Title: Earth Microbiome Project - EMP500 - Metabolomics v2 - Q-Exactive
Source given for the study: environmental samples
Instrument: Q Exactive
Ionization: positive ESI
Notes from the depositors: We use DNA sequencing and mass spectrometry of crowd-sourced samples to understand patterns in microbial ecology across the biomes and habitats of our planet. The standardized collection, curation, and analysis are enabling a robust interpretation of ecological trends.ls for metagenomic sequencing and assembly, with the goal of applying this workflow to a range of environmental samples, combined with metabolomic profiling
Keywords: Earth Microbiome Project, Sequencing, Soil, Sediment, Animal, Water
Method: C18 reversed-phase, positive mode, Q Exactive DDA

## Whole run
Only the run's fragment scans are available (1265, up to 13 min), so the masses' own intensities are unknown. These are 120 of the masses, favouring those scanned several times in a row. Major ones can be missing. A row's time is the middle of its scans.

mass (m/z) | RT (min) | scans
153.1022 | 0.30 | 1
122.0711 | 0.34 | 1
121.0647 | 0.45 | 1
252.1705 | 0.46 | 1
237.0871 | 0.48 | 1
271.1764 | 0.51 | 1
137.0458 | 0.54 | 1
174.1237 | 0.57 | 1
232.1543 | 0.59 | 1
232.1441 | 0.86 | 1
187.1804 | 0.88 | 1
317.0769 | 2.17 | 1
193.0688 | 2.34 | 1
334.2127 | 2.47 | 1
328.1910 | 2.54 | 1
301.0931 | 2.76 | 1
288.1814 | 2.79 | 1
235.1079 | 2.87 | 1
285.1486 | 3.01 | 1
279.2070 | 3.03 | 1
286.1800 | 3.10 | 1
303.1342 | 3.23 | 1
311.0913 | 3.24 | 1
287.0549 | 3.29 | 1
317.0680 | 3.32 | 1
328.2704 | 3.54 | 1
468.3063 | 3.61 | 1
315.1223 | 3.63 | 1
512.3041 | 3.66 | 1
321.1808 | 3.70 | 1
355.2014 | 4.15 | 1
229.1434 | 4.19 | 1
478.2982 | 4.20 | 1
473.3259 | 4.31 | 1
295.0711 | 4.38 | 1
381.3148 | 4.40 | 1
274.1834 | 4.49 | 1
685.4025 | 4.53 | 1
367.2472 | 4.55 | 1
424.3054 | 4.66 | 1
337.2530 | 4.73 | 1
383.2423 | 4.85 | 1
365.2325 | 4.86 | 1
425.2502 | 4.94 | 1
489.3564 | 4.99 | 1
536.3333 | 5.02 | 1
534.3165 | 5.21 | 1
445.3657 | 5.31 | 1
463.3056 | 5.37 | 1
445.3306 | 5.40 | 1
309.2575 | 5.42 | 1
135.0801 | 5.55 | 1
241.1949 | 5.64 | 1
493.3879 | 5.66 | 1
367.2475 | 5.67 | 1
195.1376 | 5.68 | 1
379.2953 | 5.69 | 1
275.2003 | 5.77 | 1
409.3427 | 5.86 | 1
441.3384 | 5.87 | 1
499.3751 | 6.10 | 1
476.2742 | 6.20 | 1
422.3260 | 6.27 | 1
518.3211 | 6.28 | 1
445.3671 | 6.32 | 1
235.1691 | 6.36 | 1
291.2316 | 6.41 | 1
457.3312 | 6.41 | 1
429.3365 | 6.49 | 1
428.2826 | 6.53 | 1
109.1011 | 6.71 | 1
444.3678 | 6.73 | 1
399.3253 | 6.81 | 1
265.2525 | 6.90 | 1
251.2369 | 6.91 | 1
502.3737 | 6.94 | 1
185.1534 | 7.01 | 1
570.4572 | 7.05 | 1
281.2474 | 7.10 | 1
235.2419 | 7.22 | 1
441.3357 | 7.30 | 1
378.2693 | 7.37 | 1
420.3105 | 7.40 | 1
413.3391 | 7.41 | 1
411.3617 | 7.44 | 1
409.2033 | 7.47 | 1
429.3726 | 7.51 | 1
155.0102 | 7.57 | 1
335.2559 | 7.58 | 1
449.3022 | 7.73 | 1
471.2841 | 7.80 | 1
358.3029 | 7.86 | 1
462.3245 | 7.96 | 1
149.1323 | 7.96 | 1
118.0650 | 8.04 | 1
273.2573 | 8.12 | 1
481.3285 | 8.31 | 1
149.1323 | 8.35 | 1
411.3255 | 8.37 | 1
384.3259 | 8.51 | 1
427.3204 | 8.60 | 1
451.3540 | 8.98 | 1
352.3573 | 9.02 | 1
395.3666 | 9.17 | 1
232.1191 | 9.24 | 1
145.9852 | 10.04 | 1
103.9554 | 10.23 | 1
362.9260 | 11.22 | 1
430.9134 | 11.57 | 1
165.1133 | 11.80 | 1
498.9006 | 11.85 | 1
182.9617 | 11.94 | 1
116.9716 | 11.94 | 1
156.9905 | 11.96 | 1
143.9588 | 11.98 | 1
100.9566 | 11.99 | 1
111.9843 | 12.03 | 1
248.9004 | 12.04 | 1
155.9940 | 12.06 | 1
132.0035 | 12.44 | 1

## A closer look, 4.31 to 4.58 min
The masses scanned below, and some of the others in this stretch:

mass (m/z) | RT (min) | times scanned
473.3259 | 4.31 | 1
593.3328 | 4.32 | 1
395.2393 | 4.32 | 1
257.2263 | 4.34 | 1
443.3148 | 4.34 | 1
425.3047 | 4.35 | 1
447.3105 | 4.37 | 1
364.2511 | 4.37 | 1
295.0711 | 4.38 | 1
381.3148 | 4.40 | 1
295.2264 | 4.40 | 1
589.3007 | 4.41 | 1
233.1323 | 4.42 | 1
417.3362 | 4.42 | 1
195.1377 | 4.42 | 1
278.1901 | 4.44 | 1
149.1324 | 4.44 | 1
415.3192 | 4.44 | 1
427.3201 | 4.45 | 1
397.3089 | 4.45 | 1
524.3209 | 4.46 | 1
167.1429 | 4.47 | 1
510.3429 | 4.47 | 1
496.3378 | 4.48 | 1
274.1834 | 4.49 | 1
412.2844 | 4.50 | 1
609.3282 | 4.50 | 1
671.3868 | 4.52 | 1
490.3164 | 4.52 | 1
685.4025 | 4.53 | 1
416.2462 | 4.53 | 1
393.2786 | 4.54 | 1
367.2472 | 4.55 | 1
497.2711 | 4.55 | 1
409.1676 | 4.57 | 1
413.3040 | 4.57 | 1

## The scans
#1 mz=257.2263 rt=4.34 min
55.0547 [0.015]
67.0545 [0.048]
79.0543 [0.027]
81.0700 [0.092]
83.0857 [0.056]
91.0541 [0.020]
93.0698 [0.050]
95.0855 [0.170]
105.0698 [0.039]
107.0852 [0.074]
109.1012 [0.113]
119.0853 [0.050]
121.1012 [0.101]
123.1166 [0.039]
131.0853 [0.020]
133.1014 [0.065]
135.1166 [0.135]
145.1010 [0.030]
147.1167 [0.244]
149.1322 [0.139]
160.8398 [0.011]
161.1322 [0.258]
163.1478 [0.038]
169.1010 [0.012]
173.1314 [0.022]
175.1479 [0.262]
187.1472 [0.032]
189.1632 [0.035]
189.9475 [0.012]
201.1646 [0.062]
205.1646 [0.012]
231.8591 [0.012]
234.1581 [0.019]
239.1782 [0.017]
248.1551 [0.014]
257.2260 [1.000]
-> Composition C19H29+; not identified further. Likely class: Steroids and steroid derivatives.
Fragment ions: 257.2260: C19H29+ (precursor) | 201.1646: C15H21+ loss of C4H8 | 189.1632: C14H21+ loss of C5H8 | 187.1472: C14H19+ loss of C5H10 | 175.1479: C13H19+ loss of C6H10 | 173.1314: C13H17+ loss of C6H12 | 163.1478: C12H19+ loss of C7H10 | 161.1322: C12H17+ loss of C7H12 | 149.1322: C11H17+ loss of C8H12 | 147.1167: C11H15+ loss of C8H14 | 145.1010: C11H13+ loss of C8H16 | 133.1014: C10H13+ loss of C9H16 | 131.0853: C10H11+ loss of C9H18 | 123.1166: C9H15+ loss of C10H14 | 119.0853: C9H11+ loss of C10H18 | 109.1012: C8H13+ loss of C11H16 | 107.0852: C8H11+ loss of C11H18 | 105.0698: C8H9+ loss of C11H20 | 95.0855: C7H11+ loss of C12H18 | 93.0698: C7H9+ loss of C12H20 | 91.0541: C7H7+ loss of C12H22 | 83.0857: C6H11+ loss of C13H18 | 81.0700: C6H9+ loss of C13H20 | 79.0543: C6H7+ loss of C13H22 | 67.0545: C5H7+ loss of C14H22 | 55.0547: C4H7+
Possible structures (probability): Androstane-3,17-diol, CC12CCC3C(CCC4CC(O)CCC43C)C1CCC2O as [M+H-2H2O]+ (12%) | CC12CCCC1C1CC=C3CC(O)CCC3(C)C1CC2 as [M+H-H2O]+ (9%) | CC12CCCC=C1CCC1C2CCC2(C)C(O)CCC12 as [M+H-H2O]+ (9%) | none of these (70%)

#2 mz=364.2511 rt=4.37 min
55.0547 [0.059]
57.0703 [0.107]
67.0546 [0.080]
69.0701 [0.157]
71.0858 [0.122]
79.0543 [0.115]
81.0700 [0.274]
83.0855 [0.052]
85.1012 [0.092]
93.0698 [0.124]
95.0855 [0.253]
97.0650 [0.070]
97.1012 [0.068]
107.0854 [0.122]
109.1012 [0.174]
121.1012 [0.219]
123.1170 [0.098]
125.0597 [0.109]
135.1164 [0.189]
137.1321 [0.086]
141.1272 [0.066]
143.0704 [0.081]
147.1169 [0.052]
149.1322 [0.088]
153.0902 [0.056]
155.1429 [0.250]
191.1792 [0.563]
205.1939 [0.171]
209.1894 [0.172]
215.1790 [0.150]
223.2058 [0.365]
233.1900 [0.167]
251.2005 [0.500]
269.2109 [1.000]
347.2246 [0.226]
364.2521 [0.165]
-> Level 4: C18H38NO4S+.
Fragment ions: 364.2521: C18H38NO4S+ (precursor) | 347.2246: C18H35O4S+ loss of NH3 | 269.2109: C16H29O3+ | 251.2005: C16H27O2+ | 233.1900: C16H25O+ | 223.2058: C15H27O+ | 215.1790: C16H23+ | 209.1894: C14H25O+ | 191.1792: C14H23+ | 155.1429: C10H19O+ | 153.0902: C9H13O2+ | 149.1322: C11H17+ | 147.1169: C11H15+ | 143.0704: C7H11O3+ | 141.1272: C9H17O+ | 137.1321: C10H17+ | 125.0597: C7H9O2+ | 123.1170: C9H15+ | 109.1012: C8H13+ | 107.0854: C8H11+ | 97.1012: C7H13+ | 97.0650: C6H9O+ | 95.0855: C7H11+ | 93.0698: C7H9+ | 85.1012: C6H13+ | 83.0855: C6H11+ | 81.0700: C6H9+ | 79.0543: C6H7+ | 71.0858: C5H11+ | 69.0701: C5H9+ | 67.0546: C5H7+ | 57.0703: C4H9+ | 55.0547: C4H7+

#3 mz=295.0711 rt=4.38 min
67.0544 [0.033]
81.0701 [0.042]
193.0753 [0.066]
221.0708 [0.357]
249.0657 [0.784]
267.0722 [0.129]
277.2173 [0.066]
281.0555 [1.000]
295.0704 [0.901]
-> Composition C16H11N2O4+; not identified further.
Fragment ions: 295.0704: C16H11N2O4+ (precursor) | 281.0555: C15H9N2O4+ loss of CH2 | 249.0657: C15H9N2O2+ loss of CH2O2 | 221.0708: C14H9N2O+ loss of C2H2O3 | 193.0753: C13H9N2+ loss of C3H2O4

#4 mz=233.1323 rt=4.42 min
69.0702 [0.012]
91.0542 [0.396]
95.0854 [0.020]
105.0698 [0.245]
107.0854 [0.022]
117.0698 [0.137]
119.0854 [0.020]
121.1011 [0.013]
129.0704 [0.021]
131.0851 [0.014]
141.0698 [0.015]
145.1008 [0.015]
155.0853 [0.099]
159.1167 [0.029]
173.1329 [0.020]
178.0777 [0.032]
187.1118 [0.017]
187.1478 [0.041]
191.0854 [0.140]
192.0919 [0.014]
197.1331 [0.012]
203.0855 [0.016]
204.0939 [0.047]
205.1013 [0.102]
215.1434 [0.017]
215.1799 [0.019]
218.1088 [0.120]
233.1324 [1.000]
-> Composition C18H17+; not identified further.
Fragment ions: 233.1324: C18H17+ (precursor) | 218.1088: C17H14+• | 205.1013: C16H13+ loss of C2H4 | 204.0939: C16H12+• | 203.0855: C16H11+ loss of C2H6 | 191.0854: C15H11+ loss of C3H6 | 155.0853: C12H11+ loss of C6H6 | 129.0704: C10H9+ loss of C8H8 | 119.0854: C9H11+ loss of C9H6 | 117.0698: C9H9+ loss of C9H8 | 107.0854: C8H11+ loss of C10H6 | 105.0698: C8H9+ loss of C10H8 | 95.0854: C7H11+ loss of C11H6 | 91.0542: C7H7+ loss of C11H10

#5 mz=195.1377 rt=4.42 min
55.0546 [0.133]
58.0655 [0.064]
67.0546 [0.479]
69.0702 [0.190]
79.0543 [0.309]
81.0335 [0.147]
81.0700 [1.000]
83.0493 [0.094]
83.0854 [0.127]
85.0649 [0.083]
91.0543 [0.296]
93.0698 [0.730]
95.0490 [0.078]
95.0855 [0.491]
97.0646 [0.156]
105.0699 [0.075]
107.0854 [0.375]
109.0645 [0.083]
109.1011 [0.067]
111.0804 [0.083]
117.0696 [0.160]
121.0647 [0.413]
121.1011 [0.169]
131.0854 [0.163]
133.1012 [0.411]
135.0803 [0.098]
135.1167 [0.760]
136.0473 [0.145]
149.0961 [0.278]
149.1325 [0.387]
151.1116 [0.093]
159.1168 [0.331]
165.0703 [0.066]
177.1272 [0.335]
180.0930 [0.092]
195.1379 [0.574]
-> Composition C12H19O2+; not identified further.
Fragment ions: 195.1379: C12H19O2+ (precursor) | 177.1272: C12H17O+ loss of H2O | 159.1168: C12H15+ loss of 2 H2O | 151.1116: C10H15O+ loss of C2H4O | 149.1325: C11H17+ loss of CH2O2 | 149.0961: C10H13O+ loss of C2H6O | 135.0803: C9H11O+ loss of C3H8O | 133.1012: C10H13+ loss of C2H6O2 | 131.0854: C10H11+ | 121.0647: C8H9O+ loss of C4H10O | 117.0696: C9H9+ | 111.0804: C7H11O+ loss of C5H8O | 109.1011: C8H13+ loss of C4H6O2 | 109.0645: C7H9O+ loss of C5H10O | 107.0854: C8H11+ loss of C4H8O2 | 105.0699: C8H9+ loss of C4H10O2 | 97.0646: C6H9O+ loss of C6H10O | 95.0855: C7H11+ loss of C5H8O2 | 95.0490: C6H7O+ loss of C6H12O | 93.0698: C7H9+ loss of C5H10O2 | 91.0543: C7H7+ loss of C5H12O2 | 85.0649: C5H9O+ loss of C7H10O | 83.0854: C6H11+ loss of C6H8O2 | 83.0493: C5H7O+ loss of C7H12O | 81.0700: C6H9+ loss of C6H10O2 | 81.0335: C5H5O+ loss of C7H14O | 79.0543: C6H7+ loss of C6H12O2 | 69.0702: C5H9+ loss of C7H10O2 | 67.0546: C5H7+ loss of C7H12O2 | 55.0546: C4H7+ loss of C8H12O2

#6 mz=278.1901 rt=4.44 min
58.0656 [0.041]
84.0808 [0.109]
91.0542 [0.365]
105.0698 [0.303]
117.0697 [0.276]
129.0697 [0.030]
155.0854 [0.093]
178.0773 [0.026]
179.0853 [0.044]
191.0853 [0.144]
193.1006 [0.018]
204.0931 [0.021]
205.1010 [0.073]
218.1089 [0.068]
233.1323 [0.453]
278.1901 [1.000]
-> [M+H]+ of Amitriptyline (C20H23N); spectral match. CN(C)CCC=C1c2ccccc2CCc2ccccc21. Compound class: Benzenoids > Dibenzocycloheptenes.
Fragment ions: 278.1901: C20H24N+ (precursor) | 233.1323: C18H17+ loss of C2H7N | 218.1089: C17H14+• | 205.1010: C16H13+ (piece *C=C1c2ccccc2CCc2ccccc21) | 193.1006: C15H13+ loss of C5H11N | 191.0853: C15H11+ loss of C5H13N | 179.0853: C14H11+ loss of C6H13N | 155.0854: C12H11+ loss of C8H13N | 129.0697: C10H9+ loss of C10H15N | 117.0697: C9H9+ loss of C11H15N | 105.0698: C8H9+ loss of C12H15N | 91.0542: C7H7+ benzyl/tropylium | 84.0808: C5H10N+ loss of C15H14 | 58.0656: C3H8N+ dimethyliminium

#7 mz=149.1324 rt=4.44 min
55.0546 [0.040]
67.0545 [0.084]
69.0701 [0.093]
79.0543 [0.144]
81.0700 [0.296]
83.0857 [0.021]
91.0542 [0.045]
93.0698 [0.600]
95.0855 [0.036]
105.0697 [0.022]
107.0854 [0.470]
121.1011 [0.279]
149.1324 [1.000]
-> Composition C11H17+; not identified further.
Fragment ions: 149.1324: C11H17+ (precursor) | 107.0854: C8H11+ loss of C3H6 | 95.0855: C7H11+ loss of C4H6 | 93.0698: C7H9+ loss of C4H8 | 91.0542: C7H7+ loss of C4H10 | 81.0700: C6H9+ loss of C5H8 | 79.0543: C6H7+ loss of C5H10 | 69.0701: C5H9+ loss of C6H8 | 67.0545: C5H7+ loss of C6H10 | 55.0546: C4H7+ loss of C7H10

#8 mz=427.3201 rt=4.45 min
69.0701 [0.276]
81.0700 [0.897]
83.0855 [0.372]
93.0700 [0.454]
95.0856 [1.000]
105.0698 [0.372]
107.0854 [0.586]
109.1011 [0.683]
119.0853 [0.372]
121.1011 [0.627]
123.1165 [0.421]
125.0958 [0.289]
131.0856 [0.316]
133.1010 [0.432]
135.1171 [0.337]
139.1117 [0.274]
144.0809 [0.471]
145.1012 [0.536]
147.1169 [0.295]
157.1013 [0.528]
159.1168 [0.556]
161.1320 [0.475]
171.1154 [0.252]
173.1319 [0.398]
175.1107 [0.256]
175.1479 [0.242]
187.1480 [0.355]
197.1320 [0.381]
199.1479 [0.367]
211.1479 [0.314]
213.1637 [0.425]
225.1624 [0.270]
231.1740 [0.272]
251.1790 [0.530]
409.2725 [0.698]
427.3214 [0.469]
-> Composition C28H43O3+; not identified further.
Fragment ions: 427.3214: C28H43O3+ (precursor) | 251.1790: C19H23+ loss of C9H20O3 | 231.1740: C16H23O+ loss of C12H20O2 | 213.1637: C16H21+ | 211.1479: C16H19+ | 199.1479: C15H19+ | 197.1320: C15H17+ | 187.1480: C14H19+ | 175.1479: C13H19+ | 175.1107: C12H15O+ | 173.1319: C13H17+ | 161.1320: C12H17+ | 159.1168: C12H15+ | 157.1013: C12H13+ | 147.1169: C11H15+ | 145.1012: C11H13+ | 139.1117: C9H15O+ | 133.1010: C10H13+ | 131.0856: C10H11+ | 125.0958: C8H13O+ | 123.1165: C9H15+ | 119.0853: C9H11+ | 109.1011: C8H13+ | 107.0854: C8H11+ | 105.0698: C8H9+ | 95.0856: C7H11+ | 93.0700: C7H9+ | 83.0855: C6H11+ | 81.0700: C6H9+ | 69.0701: C5H9+

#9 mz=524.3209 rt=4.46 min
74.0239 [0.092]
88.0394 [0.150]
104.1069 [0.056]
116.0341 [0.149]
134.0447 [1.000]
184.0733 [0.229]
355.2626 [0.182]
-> Composition C28H46NO8+; not identified further. Likely class: Steroids and steroid derivatives.
Fragment ions: 355.2626: C24H35O2+ loss of C4H11NO6 | 134.0447: C4H8NO4+ | 116.0341: C4H6NO3+ | 104.1069: C5H14NO+ | 88.0394: C3H6NO2+ | 74.0239: C2H4NO2+

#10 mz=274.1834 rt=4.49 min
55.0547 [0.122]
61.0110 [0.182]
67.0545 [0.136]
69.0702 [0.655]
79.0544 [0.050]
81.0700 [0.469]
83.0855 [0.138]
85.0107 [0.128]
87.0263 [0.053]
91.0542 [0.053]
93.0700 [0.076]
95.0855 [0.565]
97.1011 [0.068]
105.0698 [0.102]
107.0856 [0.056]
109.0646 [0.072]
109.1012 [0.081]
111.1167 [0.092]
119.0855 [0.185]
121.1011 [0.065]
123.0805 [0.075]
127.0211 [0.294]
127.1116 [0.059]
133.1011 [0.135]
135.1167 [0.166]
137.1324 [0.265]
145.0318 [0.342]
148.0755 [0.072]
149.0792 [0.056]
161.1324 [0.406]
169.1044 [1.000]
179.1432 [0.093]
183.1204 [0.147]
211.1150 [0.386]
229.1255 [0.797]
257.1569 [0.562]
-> Composition C14H28NO2S+; not identified further.
Fragment ions: 257.1569: C14H25O2S+ loss of NH3 | 229.1255: C12H21O2S+ loss of C2H7N | 211.1150: C12H19OS+ | 183.1204: C11H19S+ loss of C3H9NO2 | 179.1432: C12H19O+ | 169.1044: C10H17S+ loss of C4H11NO2 | 161.1324: C12H17+ | 145.0318: C6H9O2S+ loss of C8H19N | 137.1324: C10H17+ loss of C4H11NO2S | 133.1011: C10H13+ | 127.1116: C8H15O+ loss of C6H13NOS | 127.0211: C6H7OS+ | 123.0805: C8H11O+ | 119.0855: C9H11+ | 111.1167: C8H15+ loss of C6H13NO2S | 109.1012: C8H13+ loss of C6H15NO2S | 109.0646: C7H9O+ | 107.0856: C8H11+ | 105.0698: C8H9+ | 97.1011: C7H13+ loss of C7H15NO2S | 95.0855: C7H11+ loss of C7H17NO2S | 93.0700: C7H9+ | 91.0542: C7H7+ | 87.0263: C4H7S+ loss of C10H21NO2 | 85.0107: C4H5S+ loss of C10H23NO2 | 83.0855: C6H11+ loss of C8H17NO2S | 81.0700: C6H9+ loss of C8H19NO2S | 79.0544: C6H7+ | 69.0702: C5H9+ | 67.0545: C5H7+ | 61.0110: C2H5S+ | 55.0547: C4H7+

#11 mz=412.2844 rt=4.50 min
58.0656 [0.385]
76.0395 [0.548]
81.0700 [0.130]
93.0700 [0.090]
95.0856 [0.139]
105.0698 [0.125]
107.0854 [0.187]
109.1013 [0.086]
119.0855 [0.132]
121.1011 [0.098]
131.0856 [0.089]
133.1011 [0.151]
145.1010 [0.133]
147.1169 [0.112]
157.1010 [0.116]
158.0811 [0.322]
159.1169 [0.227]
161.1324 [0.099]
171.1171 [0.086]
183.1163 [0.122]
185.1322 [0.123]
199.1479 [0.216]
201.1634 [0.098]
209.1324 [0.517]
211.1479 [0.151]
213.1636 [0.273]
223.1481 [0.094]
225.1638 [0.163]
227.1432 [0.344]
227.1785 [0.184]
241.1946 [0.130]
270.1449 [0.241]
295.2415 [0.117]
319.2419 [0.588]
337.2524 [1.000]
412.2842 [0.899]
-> Composition C26H38NO3+; not identified further. Likely class: Steroids and steroid derivatives.
Fragment ions: 412.2842: C26H38NO3+ (precursor) | 337.2524: C24H33O+ loss of C2H5NO2 | 319.2419: C24H31+ loss of C2H7NO3 | 295.2415: C22H31+ loss of C4H7NO3 | 241.1946: C18H25+ loss of C8H13NO3 | 227.1785: C17H23+ loss of C9H15NO3 | 227.1432: C16H19O+ loss of C10H19NO2 | 225.1638: C17H21+ loss of C9H17NO3 | 223.1481: C17H19+ loss of C9H19NO3 | 213.1636: C16H21+ loss of C10H17NO3 | 211.1479: C16H19+ | 209.1324: C16H17+ | 201.1634: C15H21+ | 199.1479: C15H19+ | 185.1322: C14H17+ | 183.1163: C14H15+ | 171.1171: C13H15+ | 161.1324: C12H17+ | 159.1169: C12H15+ | 158.0811: C7H12NO3+ | 157.1010: C12H13+ | 147.1169: C11H15+ | 145.1010: C11H13+ | 133.1011: C10H13+ | 131.0856: C10H11+ | 119.0855: C9H11+ | 109.1013: C8H13+ | 107.0854: C8H11+ | 105.0698: C8H9+ | 95.0856: C7H11+ | 93.0700: C7H9+ | 81.0700: C6H9+ | 76.0395: C2H6NO2+ | 58.0656: C3H8N+

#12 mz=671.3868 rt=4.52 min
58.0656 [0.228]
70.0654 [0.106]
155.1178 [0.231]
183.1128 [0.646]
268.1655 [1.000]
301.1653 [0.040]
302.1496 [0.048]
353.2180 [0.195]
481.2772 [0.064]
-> Small ions: 155.1178 C8H15N2O+, 70.0654 C4H8N+, 58.0656 C3H8N+.

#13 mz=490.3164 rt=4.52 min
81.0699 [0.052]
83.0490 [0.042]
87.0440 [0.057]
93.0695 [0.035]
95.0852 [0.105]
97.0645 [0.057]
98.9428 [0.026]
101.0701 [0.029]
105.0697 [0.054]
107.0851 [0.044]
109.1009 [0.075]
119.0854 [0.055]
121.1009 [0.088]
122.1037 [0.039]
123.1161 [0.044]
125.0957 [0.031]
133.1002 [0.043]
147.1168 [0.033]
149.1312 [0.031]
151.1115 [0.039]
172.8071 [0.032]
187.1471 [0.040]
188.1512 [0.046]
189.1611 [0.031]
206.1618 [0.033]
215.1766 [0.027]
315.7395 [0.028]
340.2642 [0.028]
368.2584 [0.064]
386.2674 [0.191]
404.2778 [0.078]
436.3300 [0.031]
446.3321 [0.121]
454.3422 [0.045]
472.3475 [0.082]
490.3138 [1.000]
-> Ion formula probably C28H44NO6+.
Fragment ions: 490.3138: C28H44NO6+ (precursor) | 368.2584: C24H34NO2+ loss of C4H10O4 | 340.2642: C23H34NO+ loss of C5H10O5 | 187.1471: C14H19+ | 151.1115: C10H15O+ | 147.1168: C11H15+ | 133.1002: C10H13+ | 125.0957: C8H13O+ | 123.1161: C9H15+ | 119.0854: C9H11+ | 109.1009: C8H13+ | 107.0851: C8H11+ | 105.0697: C8H9+ | 97.0645: C6H9O+ | 95.0852: C7H11+ | 93.0695: C7H9+ | 87.0440: C4H7O2+ | 83.0490: C5H7O+ | 81.0699: C6H9+

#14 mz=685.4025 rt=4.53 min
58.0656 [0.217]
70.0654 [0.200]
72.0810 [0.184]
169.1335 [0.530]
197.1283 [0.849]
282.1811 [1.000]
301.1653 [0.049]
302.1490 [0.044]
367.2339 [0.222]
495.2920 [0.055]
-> Ion formula probably C34H53N8O7+.
Fragment ions: 495.2920: C23H39N6O6+ loss of C11H14N2O | 302.1490: C16H20N3O3+ | 282.1811: C14H24N3O3+ | 197.1283: C10H17N2O2+ | 169.1335: C9H17N2O+ | 72.0810: C4H10N+ | 70.0654: C4H8N+ | 58.0656: C3H8N+

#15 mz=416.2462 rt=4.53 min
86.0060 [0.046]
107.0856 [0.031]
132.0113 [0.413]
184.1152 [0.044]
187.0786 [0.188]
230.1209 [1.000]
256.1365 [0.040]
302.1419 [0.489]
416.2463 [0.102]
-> C21H38NO5S+ fits the precursor's mass; [M+H]+ of C21H37NO5S. Structure not assigned.
Fragment ions: 416.2463: C21H38NO5S+ (precursor) | 302.1419: C14H24NO4S+ loss of C7H14O | 230.1209: C11H20NO2S+ loss of C10H18O3 | 187.0786: C9H15O2S+ | 184.1152: C10H18NS+ | 132.0113: C4H6NO2S+ | 86.0060: C3H4NS+

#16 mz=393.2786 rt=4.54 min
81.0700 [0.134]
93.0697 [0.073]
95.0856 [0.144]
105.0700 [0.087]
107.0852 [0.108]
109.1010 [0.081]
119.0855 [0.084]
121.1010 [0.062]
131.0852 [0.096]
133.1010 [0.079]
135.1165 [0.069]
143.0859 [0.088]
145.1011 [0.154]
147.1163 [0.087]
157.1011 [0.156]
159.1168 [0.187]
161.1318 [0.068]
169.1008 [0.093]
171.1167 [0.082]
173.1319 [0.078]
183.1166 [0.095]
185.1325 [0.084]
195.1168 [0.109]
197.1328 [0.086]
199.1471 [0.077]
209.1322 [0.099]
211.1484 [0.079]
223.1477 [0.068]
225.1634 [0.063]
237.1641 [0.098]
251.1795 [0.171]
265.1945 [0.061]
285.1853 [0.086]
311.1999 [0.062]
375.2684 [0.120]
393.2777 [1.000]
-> Composition C27H37O2+; not identified further.
Fragment ions: 393.2777: C27H37O2+ (precursor) | 375.2684: C27H35O+ loss of H2O | 311.1999: C21H27O2+ loss of C6H10 | 285.1853: C19H25O2+ loss of C8H12 | 265.1945: C20H25+ loss of C7H12O2 | 251.1795: C19H23+ loss of C8H14O2 | 237.1641: C18H21+ loss of C9H16O2 | 225.1634: C17H21+ loss of C10H16O2 | 223.1477: C17H19+ loss of C10H18O2 | 211.1484: C16H19+ loss of C11H18O2 | 209.1322: C16H17+ loss of C11H20O2 | 199.1471: C15H19+ loss of C12H18O2 | 197.1328: C15H17+ loss of C12H20O2 | 195.1168: C15H15+ loss of C12H22O2 | 185.1325: C14H17+ | 183.1166: C14H15+ | 173.1319: C13H17+ | 171.1167: C13H15+ | 169.1008: C13H13+ | 161.1318: C12H17+ | 159.1168: C12H15+ | 157.1011: C12H13+ | 147.1163: C11H15+ | 145.1011: C11H13+ | 143.0859: C11H11+ | 133.1010: C10H13+ | 131.0852: C10H11+ | 119.0855: C9H11+ | 109.1010: C8H13+ | 107.0852: C8H11+ | 105.0700: C8H9+ | 95.0856: C7H11+ | 93.0697: C7H9+ | 81.0700: C6H9+

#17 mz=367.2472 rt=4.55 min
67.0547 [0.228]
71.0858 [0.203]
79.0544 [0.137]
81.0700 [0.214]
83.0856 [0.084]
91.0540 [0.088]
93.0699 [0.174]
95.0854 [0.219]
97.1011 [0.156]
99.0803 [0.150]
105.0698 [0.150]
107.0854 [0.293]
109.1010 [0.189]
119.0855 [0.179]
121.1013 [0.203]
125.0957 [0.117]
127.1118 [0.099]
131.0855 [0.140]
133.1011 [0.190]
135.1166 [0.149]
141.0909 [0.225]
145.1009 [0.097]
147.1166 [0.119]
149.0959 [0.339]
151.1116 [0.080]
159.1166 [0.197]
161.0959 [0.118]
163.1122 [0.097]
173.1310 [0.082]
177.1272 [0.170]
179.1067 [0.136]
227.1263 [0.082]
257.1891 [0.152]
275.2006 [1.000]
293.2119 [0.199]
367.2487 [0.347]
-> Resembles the [M+H-H2O]+ spectrum of FA 18:2;O3 (m/z 311.2217); the precursor differs by +C3H4O. That gives C21H35O5+. The formula is firmer than the structure.
Fragment ions: 367.2487: C21H35O5+ (precursor) | 293.2119: C18H29O3+ loss of C3H6O2 | 275.2006: C18H27O2+ loss of C3H8O3 | 257.1891: C18H25O+ | 179.1067: C11H15O2+ loss of C10H20O3 | 177.1272: C12H17O+ loss of C9H18O4 | 163.1122: C11H15O+ | 161.0959: C11H13O+ | 159.1166: C12H15+ | 151.1116: C10H15O+ | 149.0959: C10H13O+ | 147.1166: C11H15+ | 145.1009: C11H13+ | 133.1011: C10H13+ | 131.0855: C10H11+ | 125.0957: C8H13O+ | 119.0855: C9H11+ | 109.1010: C8H13+ | 107.0854: C8H11+ | 105.0698: C8H9+ | 97.1011: C7H13+ | 95.0854: C7H11+ | 93.0699: C7H9+ | 91.0540: C7H7+ | 83.0856: C6H11+ | 81.0700: C6H9+ | 79.0544: C6H7+ | 67.0547: C5H7+

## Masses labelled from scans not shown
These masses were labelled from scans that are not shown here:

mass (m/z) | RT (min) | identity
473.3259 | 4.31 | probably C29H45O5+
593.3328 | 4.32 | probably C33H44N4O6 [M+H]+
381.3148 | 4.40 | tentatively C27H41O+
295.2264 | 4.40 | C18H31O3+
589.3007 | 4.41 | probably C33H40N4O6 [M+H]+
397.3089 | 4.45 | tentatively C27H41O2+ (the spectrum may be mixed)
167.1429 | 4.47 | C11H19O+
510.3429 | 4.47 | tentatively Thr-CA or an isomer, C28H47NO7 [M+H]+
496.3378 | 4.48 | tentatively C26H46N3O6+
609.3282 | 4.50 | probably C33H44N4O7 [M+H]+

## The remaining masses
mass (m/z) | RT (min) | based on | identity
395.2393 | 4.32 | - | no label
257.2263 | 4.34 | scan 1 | C19H29+
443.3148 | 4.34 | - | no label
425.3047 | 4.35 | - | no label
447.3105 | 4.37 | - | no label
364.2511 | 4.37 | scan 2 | C18H38NO4S+
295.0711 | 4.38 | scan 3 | C16H11N2O4+
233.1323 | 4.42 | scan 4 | C18H17+
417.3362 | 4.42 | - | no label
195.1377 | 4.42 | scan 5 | C12H19O2+
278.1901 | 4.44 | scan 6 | putatively Amitriptyline, C20H23N [M+H]+
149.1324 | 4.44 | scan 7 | C11H17+
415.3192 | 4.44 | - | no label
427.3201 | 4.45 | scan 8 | C28H43O3+
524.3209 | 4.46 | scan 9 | C28H46NO8+
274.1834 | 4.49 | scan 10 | C14H28NO2S+
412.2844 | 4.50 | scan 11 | C26H38NO3+
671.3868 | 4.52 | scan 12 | no label
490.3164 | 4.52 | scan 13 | tentatively C28H44NO6+
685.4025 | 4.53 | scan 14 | tentatively C34H53N8O7+
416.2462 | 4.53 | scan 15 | probably C21H37NO5S [M+H]+
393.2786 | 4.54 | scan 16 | C27H37O2+
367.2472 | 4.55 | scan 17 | C21H35O5+
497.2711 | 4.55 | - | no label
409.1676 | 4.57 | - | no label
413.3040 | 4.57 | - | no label